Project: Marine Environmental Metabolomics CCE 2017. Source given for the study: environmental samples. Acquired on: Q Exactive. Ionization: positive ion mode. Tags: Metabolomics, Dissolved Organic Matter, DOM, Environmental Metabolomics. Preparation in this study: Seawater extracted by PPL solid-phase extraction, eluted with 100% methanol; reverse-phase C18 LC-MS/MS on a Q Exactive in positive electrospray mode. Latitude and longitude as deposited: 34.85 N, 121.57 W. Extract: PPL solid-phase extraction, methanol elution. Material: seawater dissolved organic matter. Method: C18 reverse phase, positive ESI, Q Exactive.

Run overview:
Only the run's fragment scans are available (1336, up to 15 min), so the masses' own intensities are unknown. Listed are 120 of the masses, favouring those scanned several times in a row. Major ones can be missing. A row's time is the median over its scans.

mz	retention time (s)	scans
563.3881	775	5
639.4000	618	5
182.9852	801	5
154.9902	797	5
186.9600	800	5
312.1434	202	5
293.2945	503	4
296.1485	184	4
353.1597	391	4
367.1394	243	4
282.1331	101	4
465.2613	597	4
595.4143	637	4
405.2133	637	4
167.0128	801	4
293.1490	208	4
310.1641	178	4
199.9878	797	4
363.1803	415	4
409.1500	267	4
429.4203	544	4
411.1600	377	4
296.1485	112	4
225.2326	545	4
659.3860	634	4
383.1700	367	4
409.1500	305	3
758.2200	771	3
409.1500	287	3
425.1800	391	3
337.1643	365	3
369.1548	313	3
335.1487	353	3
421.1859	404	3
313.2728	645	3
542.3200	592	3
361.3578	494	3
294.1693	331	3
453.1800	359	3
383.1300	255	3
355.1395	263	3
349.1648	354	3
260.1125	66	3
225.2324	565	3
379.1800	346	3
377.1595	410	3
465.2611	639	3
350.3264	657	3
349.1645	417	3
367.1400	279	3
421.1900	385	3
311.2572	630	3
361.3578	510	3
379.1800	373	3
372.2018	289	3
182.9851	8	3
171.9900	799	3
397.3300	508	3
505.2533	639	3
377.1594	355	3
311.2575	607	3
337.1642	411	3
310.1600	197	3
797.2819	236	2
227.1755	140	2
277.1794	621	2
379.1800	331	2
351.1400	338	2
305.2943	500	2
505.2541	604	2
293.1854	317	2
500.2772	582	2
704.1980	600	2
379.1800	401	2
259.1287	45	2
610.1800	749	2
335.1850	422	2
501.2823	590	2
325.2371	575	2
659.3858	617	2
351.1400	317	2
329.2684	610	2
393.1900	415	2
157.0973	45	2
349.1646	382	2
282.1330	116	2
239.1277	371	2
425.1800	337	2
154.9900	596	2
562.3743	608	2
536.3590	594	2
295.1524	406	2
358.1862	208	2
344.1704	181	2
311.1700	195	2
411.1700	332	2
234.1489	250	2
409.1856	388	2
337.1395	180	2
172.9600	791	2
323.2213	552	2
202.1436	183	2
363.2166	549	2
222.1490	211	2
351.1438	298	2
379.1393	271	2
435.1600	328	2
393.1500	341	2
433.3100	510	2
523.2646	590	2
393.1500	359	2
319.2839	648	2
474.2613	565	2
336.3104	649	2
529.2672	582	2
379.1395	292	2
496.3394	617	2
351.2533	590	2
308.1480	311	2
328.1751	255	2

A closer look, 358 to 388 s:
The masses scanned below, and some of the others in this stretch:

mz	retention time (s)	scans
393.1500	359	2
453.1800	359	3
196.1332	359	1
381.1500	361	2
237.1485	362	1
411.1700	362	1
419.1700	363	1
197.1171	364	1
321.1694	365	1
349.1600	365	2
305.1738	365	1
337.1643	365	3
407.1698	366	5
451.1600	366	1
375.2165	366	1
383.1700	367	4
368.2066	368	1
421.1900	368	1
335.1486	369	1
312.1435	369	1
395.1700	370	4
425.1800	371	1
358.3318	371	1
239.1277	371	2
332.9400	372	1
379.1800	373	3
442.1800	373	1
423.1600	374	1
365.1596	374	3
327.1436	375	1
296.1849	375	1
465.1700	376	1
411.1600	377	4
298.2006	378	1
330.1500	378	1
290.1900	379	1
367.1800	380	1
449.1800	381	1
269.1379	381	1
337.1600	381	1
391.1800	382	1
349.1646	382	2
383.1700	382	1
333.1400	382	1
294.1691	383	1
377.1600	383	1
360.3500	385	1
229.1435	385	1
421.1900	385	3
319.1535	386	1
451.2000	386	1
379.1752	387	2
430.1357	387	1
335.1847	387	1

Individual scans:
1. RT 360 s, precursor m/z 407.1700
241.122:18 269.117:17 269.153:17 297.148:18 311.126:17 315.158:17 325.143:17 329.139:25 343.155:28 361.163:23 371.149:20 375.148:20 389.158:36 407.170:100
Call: Likely formula C21H26O8 ([M+H]+, ion C21H27O8+).

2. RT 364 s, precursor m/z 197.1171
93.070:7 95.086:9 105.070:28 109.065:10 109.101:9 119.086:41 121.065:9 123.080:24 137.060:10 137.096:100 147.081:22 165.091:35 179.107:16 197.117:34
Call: Composition C11H17O3+; not identified further.

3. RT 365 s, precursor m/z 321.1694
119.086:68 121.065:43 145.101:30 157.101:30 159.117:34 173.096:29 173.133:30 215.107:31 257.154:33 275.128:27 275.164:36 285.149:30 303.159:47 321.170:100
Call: Likely formula C18H24O5 ([M+H]+, ion C18H25O5+).

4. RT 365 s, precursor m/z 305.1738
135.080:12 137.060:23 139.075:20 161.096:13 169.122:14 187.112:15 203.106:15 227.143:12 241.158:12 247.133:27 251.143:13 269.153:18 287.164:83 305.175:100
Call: Precursor ion composition C18H25O4+; no structure assigned.

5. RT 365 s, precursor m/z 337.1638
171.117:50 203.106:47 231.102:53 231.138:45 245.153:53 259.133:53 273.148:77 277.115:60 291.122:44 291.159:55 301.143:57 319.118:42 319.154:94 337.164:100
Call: Likely formula C18H24O6 ([M+H]+, ion C18H25O6+).

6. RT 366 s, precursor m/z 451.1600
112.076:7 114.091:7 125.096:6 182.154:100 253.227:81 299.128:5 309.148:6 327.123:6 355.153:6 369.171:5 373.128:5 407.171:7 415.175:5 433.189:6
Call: Ion formula probably C22H27O10+. This scan alone may not settle the call. Much of the strong signal is not assigned to this ion.

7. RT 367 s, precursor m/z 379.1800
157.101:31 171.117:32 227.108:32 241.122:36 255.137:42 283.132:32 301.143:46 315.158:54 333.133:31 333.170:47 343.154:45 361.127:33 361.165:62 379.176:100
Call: Likely calcium adduct ion: CaC16H34NO4Cl+.

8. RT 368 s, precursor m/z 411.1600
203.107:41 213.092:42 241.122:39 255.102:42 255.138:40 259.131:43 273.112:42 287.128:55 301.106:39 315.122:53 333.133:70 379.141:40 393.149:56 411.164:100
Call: Likely calcium adduct ion: CaC15H33NO7S+.

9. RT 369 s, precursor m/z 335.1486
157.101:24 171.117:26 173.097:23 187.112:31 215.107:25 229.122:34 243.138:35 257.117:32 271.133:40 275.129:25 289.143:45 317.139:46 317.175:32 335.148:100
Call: Composition C18H23O6+; not identified further.

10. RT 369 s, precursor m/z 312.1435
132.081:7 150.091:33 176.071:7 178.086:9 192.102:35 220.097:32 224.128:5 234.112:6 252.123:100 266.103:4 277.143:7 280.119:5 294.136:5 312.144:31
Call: Ion formula probably C15H22NO6+.

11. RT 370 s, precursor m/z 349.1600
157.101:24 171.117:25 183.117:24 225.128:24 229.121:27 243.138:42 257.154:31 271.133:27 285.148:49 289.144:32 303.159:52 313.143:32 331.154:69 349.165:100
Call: Low-mass fragments fit 171.117 C13H15+, 157.101 C12H13+.

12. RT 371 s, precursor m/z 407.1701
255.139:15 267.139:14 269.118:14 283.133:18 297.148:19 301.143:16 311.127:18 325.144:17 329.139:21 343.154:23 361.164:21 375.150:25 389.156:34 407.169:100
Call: Likely formula C21H26O8 ([M+H]+, ion C21H27O8+).

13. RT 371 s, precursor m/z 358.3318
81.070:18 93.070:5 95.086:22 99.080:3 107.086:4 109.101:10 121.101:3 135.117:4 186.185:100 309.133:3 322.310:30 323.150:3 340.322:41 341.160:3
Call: Likely formula C21H43NO3 ([M+H]+, ion C21H44NO3+).

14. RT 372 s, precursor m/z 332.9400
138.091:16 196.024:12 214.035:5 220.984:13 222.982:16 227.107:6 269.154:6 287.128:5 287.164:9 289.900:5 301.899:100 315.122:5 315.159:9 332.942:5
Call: Neutral losses: CH5N to 301.899.

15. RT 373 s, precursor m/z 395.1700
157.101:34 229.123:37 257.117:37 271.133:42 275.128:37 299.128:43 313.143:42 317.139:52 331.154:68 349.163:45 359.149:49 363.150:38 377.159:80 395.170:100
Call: Likely formula C20H26O8 ([M+H]+, ion C20H27O8+).

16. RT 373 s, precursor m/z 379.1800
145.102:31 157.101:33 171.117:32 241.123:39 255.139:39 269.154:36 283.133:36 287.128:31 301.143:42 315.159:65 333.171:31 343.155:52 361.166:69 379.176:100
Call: Likely calcium adduct ion: CaC16H34NO4Cl+.

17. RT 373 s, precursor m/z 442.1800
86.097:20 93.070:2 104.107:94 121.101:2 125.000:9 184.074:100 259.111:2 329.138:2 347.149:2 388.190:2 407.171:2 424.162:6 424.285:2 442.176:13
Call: Low-mass fragments fit 104.107 C5H14NO+, 86.097 C5H12N+.

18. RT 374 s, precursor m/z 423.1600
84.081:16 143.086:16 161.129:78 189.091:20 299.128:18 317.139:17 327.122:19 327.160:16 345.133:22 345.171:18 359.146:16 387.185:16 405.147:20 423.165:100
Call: Likely calcium adduct ion: CaC16H33NO7S+. This scan alone may not settle the call.

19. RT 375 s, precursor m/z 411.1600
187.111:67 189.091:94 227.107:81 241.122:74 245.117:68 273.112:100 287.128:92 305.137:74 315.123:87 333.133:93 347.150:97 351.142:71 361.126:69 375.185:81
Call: Likely calcium adduct ion: CaC15H33NO7S+.

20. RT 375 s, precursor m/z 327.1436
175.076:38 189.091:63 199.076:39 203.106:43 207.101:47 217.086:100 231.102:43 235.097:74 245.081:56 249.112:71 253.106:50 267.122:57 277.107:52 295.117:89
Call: Likely formula C16H22O7 ([M+H]+, ion C16H23O7+).

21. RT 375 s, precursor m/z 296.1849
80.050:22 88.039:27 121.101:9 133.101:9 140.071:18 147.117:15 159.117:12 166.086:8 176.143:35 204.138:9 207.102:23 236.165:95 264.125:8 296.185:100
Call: Ion formula probably C16H26NO4+.

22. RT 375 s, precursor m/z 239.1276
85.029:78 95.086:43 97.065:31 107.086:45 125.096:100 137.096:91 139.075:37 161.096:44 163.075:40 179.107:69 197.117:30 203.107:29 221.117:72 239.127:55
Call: Likely formula C13H18O4 ([M+H]+, ion C13H19O4+).

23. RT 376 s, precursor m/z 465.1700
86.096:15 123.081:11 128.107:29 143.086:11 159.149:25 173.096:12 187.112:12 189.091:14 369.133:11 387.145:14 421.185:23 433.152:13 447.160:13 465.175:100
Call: Neutral losses: H2O to 447.160. Low-mass fragments fit 159.149 C8H19N2O+, 143.086 C11H11+, 128.107 C7H14NO+, 123.081 C8H11O+, 86.096 C5H12N+.

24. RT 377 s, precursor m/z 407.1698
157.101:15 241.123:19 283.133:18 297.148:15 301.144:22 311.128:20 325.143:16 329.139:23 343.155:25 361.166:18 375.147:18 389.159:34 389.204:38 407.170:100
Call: Likely formula C21H26O8 ([M+H]+, ion C21H27O8+).

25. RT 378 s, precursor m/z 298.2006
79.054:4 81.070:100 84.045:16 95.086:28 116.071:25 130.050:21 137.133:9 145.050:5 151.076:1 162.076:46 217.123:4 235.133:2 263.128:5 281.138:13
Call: Likely formula C16H27NO4 ([M+H]+, ion C16H28NO4+). Class: Carboxylic acids and derivatives.
Structure candidates for C16H27NO4 [M+H]+, most likely first:
  COC(=O)CCC(NCC=C(C)CCC=C(C)C)C(=O)O (in silico), p=16%
  not listed, p=84%

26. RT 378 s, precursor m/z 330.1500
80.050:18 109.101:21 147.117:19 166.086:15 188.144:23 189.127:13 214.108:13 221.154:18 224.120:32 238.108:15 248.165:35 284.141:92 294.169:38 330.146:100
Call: Low-mass fragments fit 166.086 C9H12NO2+, 147.117 C11H15+, 109.101 C8H13+, 80.050 C5H6N+.

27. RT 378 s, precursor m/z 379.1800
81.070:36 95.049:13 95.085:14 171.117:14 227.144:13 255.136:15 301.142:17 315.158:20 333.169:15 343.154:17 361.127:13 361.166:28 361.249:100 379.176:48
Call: Likely calcium adduct ion: CaC16H34NO4Cl+.

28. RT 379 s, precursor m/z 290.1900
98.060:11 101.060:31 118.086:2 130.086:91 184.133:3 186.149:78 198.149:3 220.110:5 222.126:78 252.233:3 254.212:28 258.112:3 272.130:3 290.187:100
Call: Low-mass fragments fit 130.086 C6H12NO2+, 101.060 C5H9O2+, 98.060 C5H8NO+.

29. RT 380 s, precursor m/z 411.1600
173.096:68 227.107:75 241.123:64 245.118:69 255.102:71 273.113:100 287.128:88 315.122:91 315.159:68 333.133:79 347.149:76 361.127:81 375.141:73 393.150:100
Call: Likely calcium adduct ion: CaC15H33NO7S+.

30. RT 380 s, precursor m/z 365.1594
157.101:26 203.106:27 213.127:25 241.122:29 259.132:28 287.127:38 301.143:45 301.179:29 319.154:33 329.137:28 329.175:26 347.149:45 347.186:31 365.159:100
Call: Composition C19H25O7+; not identified further.

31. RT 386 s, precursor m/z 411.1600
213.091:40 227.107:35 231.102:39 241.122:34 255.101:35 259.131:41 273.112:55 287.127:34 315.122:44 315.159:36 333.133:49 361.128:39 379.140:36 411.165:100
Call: Likely calcium adduct ion: CaC15H33NO7S+.

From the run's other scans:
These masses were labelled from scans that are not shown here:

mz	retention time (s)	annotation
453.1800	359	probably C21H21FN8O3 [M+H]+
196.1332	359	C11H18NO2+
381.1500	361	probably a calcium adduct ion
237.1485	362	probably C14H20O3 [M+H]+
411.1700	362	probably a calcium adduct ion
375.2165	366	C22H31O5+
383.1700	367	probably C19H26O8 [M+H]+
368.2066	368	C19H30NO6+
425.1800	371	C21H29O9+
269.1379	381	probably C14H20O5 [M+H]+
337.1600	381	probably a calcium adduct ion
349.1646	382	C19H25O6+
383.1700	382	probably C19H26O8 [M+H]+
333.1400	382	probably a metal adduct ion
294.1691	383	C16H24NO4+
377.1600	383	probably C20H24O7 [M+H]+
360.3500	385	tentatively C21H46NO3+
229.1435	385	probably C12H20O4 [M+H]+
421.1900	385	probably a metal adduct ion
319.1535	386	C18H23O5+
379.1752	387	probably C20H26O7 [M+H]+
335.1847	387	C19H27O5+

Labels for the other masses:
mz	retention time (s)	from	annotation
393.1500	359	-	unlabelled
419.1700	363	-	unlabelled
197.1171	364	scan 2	C11H17O3+
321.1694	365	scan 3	probably C18H24O5 [M+H]+
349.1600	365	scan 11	unlabelled
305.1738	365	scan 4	C18H25O4+
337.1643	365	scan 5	probably C18H24O6 [M+H]+
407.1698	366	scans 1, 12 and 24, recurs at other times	probably C21H26O8 [M+H]+ (perhaps background, or a peak's tail)
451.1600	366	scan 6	tentatively C22H27O10+ (the spectrum may be mixed)
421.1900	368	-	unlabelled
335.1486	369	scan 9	C18H23O6+
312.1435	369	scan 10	tentatively C15H22NO6+
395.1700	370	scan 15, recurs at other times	probably C20H26O8 [M+H]+ (perhaps background, or a peak's tail)
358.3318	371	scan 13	probably C21H43NO3 [M+H]+
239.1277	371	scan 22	probably C13H18O4 [M+H]+
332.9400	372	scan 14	unlabelled
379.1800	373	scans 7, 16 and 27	probably a calcium adduct ion
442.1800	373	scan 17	unlabelled
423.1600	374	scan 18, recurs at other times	probably a calcium adduct ion (perhaps background, or a peak's tail)
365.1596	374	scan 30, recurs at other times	C19H25O7+ (perhaps background, or a peak's tail)
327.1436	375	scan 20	probably C16H22O7 [M+H]+
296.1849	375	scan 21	tentatively C16H26NO4+
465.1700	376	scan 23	unlabelled
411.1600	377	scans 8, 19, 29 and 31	probably a calcium adduct ion
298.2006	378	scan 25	probably C16H27NO4 [M+H]+
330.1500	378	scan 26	unlabelled
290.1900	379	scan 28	unlabelled
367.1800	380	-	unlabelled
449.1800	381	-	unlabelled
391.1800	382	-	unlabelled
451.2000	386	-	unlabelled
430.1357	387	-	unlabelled